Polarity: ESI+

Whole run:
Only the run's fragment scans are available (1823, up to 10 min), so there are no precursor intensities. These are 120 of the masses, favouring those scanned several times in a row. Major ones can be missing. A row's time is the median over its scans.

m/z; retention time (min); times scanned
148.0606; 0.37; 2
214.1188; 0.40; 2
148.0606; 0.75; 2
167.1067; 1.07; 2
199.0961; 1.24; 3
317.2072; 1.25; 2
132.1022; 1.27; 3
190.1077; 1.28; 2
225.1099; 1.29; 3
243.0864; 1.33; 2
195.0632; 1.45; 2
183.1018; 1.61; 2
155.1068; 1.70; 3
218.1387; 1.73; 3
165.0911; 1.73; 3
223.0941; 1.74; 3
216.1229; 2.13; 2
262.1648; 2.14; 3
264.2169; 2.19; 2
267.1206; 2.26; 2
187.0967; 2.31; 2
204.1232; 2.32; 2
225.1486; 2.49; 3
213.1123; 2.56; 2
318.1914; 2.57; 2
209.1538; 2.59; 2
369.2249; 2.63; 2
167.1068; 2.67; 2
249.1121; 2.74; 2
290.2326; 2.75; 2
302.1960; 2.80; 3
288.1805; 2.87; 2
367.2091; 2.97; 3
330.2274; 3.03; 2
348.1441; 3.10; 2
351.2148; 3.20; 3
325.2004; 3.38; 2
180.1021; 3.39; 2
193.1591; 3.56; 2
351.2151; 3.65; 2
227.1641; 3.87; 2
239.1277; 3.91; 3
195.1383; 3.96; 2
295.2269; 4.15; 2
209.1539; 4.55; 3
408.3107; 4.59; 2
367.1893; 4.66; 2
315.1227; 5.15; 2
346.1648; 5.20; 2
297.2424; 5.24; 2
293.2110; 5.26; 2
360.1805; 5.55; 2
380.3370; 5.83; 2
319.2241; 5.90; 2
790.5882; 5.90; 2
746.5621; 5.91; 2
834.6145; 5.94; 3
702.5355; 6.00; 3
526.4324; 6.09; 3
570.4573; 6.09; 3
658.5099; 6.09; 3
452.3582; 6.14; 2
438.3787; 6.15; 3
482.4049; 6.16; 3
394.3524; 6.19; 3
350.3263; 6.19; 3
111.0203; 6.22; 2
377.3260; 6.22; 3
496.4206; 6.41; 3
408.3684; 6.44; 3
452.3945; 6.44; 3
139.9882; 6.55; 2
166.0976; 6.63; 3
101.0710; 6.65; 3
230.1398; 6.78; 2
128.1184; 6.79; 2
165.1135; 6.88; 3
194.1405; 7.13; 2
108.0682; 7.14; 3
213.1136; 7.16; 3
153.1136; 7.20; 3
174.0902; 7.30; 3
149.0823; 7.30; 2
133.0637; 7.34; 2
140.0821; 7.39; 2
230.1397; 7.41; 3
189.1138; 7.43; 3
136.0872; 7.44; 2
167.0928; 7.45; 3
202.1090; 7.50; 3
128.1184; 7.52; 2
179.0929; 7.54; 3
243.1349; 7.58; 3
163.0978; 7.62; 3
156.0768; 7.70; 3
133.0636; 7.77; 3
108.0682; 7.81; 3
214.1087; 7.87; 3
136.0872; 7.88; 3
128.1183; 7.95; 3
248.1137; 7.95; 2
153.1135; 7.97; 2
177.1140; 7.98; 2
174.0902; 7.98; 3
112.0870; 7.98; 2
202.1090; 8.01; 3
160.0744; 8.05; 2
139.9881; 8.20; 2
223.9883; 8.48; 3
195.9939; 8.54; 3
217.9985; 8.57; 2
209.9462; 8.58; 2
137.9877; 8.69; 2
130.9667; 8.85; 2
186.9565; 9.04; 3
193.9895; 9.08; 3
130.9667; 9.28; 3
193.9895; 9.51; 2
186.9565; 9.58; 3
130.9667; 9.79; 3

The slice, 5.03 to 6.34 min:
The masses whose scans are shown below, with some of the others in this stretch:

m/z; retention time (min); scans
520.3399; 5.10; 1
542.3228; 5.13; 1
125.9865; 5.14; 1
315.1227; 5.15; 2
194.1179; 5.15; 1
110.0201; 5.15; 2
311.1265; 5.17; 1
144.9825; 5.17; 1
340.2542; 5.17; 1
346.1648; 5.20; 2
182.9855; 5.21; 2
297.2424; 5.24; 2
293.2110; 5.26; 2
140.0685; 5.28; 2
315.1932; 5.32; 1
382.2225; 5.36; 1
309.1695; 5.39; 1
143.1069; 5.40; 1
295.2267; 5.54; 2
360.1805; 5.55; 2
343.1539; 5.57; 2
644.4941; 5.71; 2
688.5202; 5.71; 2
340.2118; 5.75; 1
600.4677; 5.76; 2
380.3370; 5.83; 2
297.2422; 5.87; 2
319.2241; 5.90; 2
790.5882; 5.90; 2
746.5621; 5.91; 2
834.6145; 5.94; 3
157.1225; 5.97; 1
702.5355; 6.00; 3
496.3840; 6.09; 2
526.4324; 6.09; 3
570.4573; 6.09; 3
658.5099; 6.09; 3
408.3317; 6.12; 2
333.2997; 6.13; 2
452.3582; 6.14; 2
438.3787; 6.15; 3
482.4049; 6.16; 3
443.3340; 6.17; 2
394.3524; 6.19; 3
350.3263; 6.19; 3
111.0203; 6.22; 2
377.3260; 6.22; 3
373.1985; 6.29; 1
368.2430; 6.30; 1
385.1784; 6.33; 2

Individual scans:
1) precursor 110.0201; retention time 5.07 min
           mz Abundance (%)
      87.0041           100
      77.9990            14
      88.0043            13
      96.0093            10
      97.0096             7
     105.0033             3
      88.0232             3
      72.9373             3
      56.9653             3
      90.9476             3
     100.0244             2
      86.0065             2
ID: Likely inorganic or metal-containing ion. This scan alone may not settle the call. Confidence 0.89.

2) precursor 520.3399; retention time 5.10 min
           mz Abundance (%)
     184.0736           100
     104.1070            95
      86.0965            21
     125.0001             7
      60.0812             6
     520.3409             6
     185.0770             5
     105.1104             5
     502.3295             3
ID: Fragments are those of a lysophosphatidylcholine. Mass fits LPC 18:2, C26H50NO7P, as [M+H]+.
Peak assignments: 60.0812 C3H10N+; 86.0965 C5H12N+; 104.1070 C5H14NO+; 125.0001 C2H6O4P+; 184.0736 C5H15NO4P+; 520.3409 C26H51NO7P+ precursor

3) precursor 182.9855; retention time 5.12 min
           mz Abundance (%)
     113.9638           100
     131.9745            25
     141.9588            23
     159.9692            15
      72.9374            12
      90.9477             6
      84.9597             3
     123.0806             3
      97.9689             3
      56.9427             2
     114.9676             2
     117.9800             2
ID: Likely inorganic or metal-containing ion. Confidence 0.80.

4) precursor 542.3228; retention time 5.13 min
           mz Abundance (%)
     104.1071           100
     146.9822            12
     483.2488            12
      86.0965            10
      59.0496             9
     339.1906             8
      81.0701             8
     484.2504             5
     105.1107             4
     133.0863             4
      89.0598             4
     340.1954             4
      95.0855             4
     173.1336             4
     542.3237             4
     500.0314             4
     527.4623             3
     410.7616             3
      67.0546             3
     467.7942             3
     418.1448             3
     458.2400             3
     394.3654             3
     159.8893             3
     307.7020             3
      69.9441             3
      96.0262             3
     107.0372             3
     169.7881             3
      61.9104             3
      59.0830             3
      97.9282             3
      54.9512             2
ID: Comes out with scan 2, and together they fit one molecule, C26H50NO7P, as [M+H]+ there and [M+Na]+ here. So this ion is probably C26H50NNaO7P+.
Peak assignments: 59.0496 C3H7O+; 81.0701 C6H9+; 86.0965 C5H12N+; 104.1071 C5H14NO+; 146.9822 C2H5NaO4P+; 483.2488 C23H41NaO7P+ (C3H9N lost); 542.3237 C26H50NNaO7P+ precursor

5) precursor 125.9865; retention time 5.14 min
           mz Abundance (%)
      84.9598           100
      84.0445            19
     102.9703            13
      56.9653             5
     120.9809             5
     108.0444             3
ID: Likely calcium adduct ion: CaC3H4NO2+. Confidence 0.65.

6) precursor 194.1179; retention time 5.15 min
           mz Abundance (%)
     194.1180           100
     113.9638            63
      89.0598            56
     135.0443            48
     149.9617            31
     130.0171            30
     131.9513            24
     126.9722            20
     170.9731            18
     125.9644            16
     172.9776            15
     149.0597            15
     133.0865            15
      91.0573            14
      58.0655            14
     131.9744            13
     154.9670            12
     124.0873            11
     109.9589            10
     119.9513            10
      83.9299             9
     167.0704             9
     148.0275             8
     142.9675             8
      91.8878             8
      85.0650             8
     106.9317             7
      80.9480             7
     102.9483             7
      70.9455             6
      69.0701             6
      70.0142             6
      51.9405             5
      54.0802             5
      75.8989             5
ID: The ion is C11H16NO2+. This scan alone may not settle the call. Some main peaks are unassigned, so the spectrum may be mixed.

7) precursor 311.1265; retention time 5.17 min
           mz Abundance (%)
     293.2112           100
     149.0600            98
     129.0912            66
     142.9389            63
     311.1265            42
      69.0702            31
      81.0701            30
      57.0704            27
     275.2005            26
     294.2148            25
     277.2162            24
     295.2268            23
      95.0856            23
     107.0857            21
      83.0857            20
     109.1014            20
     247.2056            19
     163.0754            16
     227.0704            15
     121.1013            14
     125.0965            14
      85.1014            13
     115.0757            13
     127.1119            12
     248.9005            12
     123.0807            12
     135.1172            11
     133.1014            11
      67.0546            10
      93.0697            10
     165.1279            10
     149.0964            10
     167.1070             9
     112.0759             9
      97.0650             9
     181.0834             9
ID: Small ions: 167.1070 C10H15O2+, 165.1279 C11H17O+, 149.0964 C10H13O+, 135.1172 C10H15+, 133.1014 C10H13+, 129.0912 C7H13O2+, 127.1119 C8H15O+, 125.0965 C8H13O+, 123.0807 C8H11O+, 121.1013 C9H13+, 115.0757 C6H11O2+, 112.0759 C6H10NO+, 109.1014 C8H13+, 107.0857 C8H11+, 97.0650 C6H9O+, 95.0856 C7H11+, 93.0697 C7H9+, 85.1014 C6H13+, 83.0857 C6H11+, 81.0701 C6H9+, 69.0702 C5H9+, 67.0546 C5H7+.

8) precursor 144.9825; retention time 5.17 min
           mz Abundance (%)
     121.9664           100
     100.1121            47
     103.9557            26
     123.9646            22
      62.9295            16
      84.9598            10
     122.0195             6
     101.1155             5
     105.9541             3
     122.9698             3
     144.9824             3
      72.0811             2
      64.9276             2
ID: Likely inorganic or metal-containing ion. Confidence 0.80.

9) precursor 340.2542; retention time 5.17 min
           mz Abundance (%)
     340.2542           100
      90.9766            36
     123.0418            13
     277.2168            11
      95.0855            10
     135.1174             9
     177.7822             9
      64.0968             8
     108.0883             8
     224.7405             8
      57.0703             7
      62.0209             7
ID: Tentative composition C18H36NaO4+. What was isolated is the M+1 isotope of that ion.

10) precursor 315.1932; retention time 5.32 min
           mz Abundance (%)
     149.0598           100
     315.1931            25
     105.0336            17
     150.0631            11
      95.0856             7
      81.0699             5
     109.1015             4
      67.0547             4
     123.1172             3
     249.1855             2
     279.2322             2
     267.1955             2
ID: The ion is C18H28NaO3+. This ion alone may not settle the call. Confidence 0.97.
Peak assignments: 81.0699 C6H9+; 95.0856 C7H11+; 105.0336 C7H5O+; 109.1015 C8H13+; 149.0598 C9H9O2+ (C9H19NaO lost); 315.1931 C18H28NaO3+ precursor

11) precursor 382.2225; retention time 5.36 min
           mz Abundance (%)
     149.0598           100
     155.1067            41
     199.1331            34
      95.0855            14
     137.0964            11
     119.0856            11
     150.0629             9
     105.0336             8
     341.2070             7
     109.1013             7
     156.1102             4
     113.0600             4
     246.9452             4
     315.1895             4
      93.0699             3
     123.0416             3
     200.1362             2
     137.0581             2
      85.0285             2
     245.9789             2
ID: Likely formula C20H28O6 ([M+NH4]+, ion C20H32NO6+). Confidence 0.97. Likely class: Benzene and substituted derivatives.
Peak assignments: 95.0855 C7H11+; 105.0336 C7H5O+; 109.1013 C8H13+; 119.0856 C9H11+; 137.0964 C9H13O+; 149.0598 C9H9O2+; 155.1067 C9H15O2+; 199.1331 C11H19O3+ (C9H13NO3 lost)

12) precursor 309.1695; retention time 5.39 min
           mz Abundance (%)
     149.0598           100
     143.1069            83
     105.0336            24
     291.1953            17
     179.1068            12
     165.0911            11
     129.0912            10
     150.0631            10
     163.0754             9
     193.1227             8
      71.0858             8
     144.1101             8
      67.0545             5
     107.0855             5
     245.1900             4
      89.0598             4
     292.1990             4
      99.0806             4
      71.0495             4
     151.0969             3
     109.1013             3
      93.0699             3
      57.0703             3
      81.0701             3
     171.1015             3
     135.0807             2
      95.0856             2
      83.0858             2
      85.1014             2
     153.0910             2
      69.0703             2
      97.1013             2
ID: Likely formula C17H24O5 ([M+H]+, ion C17H25O5+). Confidence 0.95. Likely class: Benzene and substituted derivatives.
Peak assignments: 67.0545 C5H7+; 71.0858 C5H11+; 99.0806 C6H11O+; 105.0336 C7H5O+; 107.0855 C8H11+; 129.0912 C7H13O2+ (C10H12O3 lost); 143.1069 C8H15O2+ (C9H10O3 lost); 149.0598 C9H9O2+ (C8H16O3 lost); 163.0754 C10H11O2+ (C7H14O3 lost); 165.0911 C10H13O2+ (C7H12O3 lost); 179.1068 C11H15O2+ (C6H10O3 lost); 193.1227 C12H17O2+ (C5H8O3 lost)
Structure candidates for C17H24O5 [M+H]+, most likely first: 2-(2-hexanoyloxyethoxy)ethyl benzoate, CCCCCC(=O)OCCOCCOC(=O)c1ccccc1 0.26; none of these 0.74

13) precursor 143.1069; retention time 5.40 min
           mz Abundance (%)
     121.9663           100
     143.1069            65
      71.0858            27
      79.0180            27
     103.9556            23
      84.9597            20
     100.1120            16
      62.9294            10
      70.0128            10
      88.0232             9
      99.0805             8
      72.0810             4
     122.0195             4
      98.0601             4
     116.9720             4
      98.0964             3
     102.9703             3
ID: Small ions: 99.0805 C6H11O+, 71.0858 C5H11+.

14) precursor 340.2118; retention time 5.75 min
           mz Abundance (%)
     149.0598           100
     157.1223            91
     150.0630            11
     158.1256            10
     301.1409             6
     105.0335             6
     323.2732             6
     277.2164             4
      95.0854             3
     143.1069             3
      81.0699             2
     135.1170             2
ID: Likely 2-(2-heptanoyloxyethoxy)ethyl benzoate, CCCCCCC(=O)OCCOCCOC(=O)c1ccccc1 (C18H26O5, [M+NH4]+). Confidence 0.79. Likely class: Benzene and substituted derivatives.
Peak assignments: 105.0335 C7H5O+ benzoyl; 149.0598 C9H9O2+ (C9H21NO3 lost); 157.1223 C9H17O2+ (C9H13NO3 lost)
Structure candidates for C18H26O5 [M+NH4]+, most likely first: 2-(2-heptanoyloxyethoxy)ethyl benzoate, CCCCCCC(=O)OCCOCCOC(=O)c1ccccc1 0.79; none of these 0.21

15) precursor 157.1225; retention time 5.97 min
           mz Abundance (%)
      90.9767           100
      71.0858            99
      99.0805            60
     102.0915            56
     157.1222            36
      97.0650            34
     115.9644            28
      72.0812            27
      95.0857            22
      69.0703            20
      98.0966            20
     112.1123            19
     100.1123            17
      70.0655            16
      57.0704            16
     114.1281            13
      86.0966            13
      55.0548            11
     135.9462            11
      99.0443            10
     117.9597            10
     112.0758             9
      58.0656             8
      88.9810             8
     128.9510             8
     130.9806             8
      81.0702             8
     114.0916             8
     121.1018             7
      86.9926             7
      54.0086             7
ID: Small ions: 114.0916 C6H12NO+, 112.1123 C7H14N+, 112.0758 C6H10NO+, 102.0915 C5H12NO+, 100.1123 C6H14N+, 99.0805 C6H11O+, 99.0443 C5H7O2+, 98.0966 C6H12N+, 97.0650 C6H9O+, 95.0857 C7H11+, 86.0966 C5H12N+, 81.0702 C6H9+, 71.0858 C5H11+, 69.0703 C5H9+.

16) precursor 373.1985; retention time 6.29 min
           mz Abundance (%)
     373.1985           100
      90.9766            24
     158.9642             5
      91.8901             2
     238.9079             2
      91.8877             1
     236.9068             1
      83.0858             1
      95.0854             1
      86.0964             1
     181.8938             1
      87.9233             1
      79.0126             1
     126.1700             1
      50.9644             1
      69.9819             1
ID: The ion is C20H30NaO5+. This ion alone may not settle the call.

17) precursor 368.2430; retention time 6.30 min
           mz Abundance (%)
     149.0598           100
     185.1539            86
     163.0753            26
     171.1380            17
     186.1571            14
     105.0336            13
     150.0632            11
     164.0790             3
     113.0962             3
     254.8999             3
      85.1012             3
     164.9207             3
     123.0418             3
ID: Tentatively 2-(2-nonanoyloxyethoxy)ethyl benzoate, CCCCCCCCC(=O)OCCOCCOC(=O)c1ccccc1 (C20H30O5, [M+NH4]+). Confidence 0.55. Likely class: Benzene and substituted derivatives.
Peak assignments: 105.0336 C7H5O+; 149.0598 C9H9O2+; 163.0753 C10H11O2+; 171.1380 C10H19O2+ (C10H15NO3 lost); 185.1539 C11H21O2+ (C9H13NO3 lost)
Structure candidates for C20H30O5 [M+NH4]+, most likely first: 2-(2-nonanoyloxyethoxy)ethyl benzoate, CCCCCCCCC(=O)OCCOCCOC(=O)c1ccccc1 0.55; none of these 0.45

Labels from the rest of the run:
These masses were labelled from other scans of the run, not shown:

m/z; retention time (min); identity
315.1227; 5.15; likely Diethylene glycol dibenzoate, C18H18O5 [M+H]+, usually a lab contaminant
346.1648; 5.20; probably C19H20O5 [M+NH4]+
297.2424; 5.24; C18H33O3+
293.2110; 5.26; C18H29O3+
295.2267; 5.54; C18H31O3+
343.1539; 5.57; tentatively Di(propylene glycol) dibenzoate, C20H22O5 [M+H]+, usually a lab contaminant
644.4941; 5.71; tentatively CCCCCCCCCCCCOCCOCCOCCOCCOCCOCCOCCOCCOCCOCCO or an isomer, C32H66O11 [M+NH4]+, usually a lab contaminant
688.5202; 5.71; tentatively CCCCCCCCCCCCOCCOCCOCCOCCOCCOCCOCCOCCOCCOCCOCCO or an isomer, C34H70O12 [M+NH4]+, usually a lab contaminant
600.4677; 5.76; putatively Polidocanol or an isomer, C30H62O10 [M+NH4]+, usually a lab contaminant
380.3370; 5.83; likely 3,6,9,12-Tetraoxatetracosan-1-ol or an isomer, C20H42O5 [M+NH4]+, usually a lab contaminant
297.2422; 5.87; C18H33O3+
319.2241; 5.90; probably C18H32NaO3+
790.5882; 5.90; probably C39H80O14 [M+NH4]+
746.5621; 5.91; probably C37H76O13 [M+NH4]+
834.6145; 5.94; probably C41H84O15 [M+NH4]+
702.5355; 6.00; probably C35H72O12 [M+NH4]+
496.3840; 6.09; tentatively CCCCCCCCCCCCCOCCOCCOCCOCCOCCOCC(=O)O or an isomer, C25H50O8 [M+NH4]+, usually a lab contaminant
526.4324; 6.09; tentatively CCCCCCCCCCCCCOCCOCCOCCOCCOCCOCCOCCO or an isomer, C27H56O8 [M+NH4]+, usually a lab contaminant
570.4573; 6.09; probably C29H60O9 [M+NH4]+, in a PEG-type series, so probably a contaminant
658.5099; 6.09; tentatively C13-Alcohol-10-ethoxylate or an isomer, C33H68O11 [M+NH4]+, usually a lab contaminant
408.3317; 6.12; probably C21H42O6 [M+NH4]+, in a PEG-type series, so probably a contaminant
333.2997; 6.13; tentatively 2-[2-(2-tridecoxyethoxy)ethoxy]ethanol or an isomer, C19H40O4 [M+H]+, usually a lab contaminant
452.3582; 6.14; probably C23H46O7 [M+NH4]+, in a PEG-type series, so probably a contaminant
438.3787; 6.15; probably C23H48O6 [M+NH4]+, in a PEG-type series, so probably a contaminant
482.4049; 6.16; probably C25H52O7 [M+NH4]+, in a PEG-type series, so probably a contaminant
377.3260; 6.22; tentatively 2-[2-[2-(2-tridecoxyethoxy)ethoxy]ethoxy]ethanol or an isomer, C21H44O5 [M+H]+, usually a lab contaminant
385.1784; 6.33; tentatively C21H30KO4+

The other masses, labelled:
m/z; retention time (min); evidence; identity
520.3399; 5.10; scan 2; LPC 18:2, C26H50NO7P [M+H]+
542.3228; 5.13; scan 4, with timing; probably [M+Na]+ of the molecule that gives 520.3399 (LPC 18:2)
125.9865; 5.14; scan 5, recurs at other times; probably a calcium adduct ion (perhaps background, or a peak's tail)
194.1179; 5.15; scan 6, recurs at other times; probably C11H16NO2+ (the spectrum may be mixed) (perhaps background, or a peak's tail)
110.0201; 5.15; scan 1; probably an inorganic or metal-containing ion
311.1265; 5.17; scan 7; not assigned
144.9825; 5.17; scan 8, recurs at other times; probably an inorganic or metal-containing ion (perhaps background, or a peak's tail)
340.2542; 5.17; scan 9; perhaps an isotope peak of C18H36NaO4+
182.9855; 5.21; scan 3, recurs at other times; probably an inorganic or metal-containing ion (perhaps background, or a peak's tail)
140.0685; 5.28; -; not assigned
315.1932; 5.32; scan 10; probably C18H28NaO3+
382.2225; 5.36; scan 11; probably C20H28O6 [M+NH4]+
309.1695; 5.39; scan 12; probably C17H24O5 [M+H]+
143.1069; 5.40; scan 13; not assigned
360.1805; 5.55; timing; probably [M+NH4]+ of the molecule that gives 343.1539 (tentatively Di(propylene glycol) dibenzoate), usually a lab contaminant
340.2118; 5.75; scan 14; likely 2-(2-heptanoyloxyethoxy)ethyl benzoate, C18H26O5 [M+NH4]+
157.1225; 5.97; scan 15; not assigned
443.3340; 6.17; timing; probably [M+Na]+ of the molecule that gives 438.3787 (C23H48O6), in a PEG-type series, so probably a contaminant
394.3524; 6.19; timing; probably [M+NH4]+ of the molecule that gives 377.3260 (C21H44O5), usually a lab contaminant
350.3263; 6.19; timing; probably [M+NH4]+ of the molecule that gives 333.2997 (tentatively 2-[2-(2-tridecoxyethoxy)ethoxy]ethanol or an isomer), usually a lab contaminant
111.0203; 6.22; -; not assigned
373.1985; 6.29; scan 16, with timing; probably [M+Na]+ of the molecule that gives 368.2430 (tentatively 2-(2-nonanoyloxyethoxy)ethyl benzoate)
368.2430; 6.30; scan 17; tentatively 2-(2-nonanoyloxyethoxy)ethyl benzoate, C20H30O5 [M+NH4]+

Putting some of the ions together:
- At 5.10 min, 2 masses probably come from one molecule, LPC 18:2 (C26H50NO7P): 520.3399 [M+H]+ and 542.3228 [M+Na]+.
- At 5.57 min, 2 masses probably come from one molecule, tentatively Di(propylene glycol) dibenzoate (C20H22O5), usually a lab contaminant: 343.1539 [M+H]+ and 360.1805 [M+NH4]+.
- At 6.13 min, 2 masses probably come from one molecule, tentatively 2-[2-(2-tridecoxyethoxy)ethoxy]ethanol or an isomer (C19H40O4), usually a lab contaminant: 333.2997 [M+H]+ and 350.3263 [M+NH4]+.
- At 6.15 min, 2 masses probably come from one molecule, C23H48O6, in a PEG-type series, so probably a contaminant: 438.3787 [M+NH4]+ and 443.3340 [M+Na]+.
- At 6.22 min, 2 masses probably come from one molecule, tentatively 2-[2-[2-(2-tridecoxyethoxy)ethoxy]ethoxy]ethanol or an isomer (C21H44O5), usually a lab contaminant: 377.3260 [M+H]+ and 394.3524 [M+NH4]+.
- At 6.30 min, 2 masses probably come from one molecule, tentatively 2-(2-nonanoyloxyethoxy)ethyl benzoate (C20H30O5): 368.2430 [M+NH4]+ and 373.1985 [M+Na]+.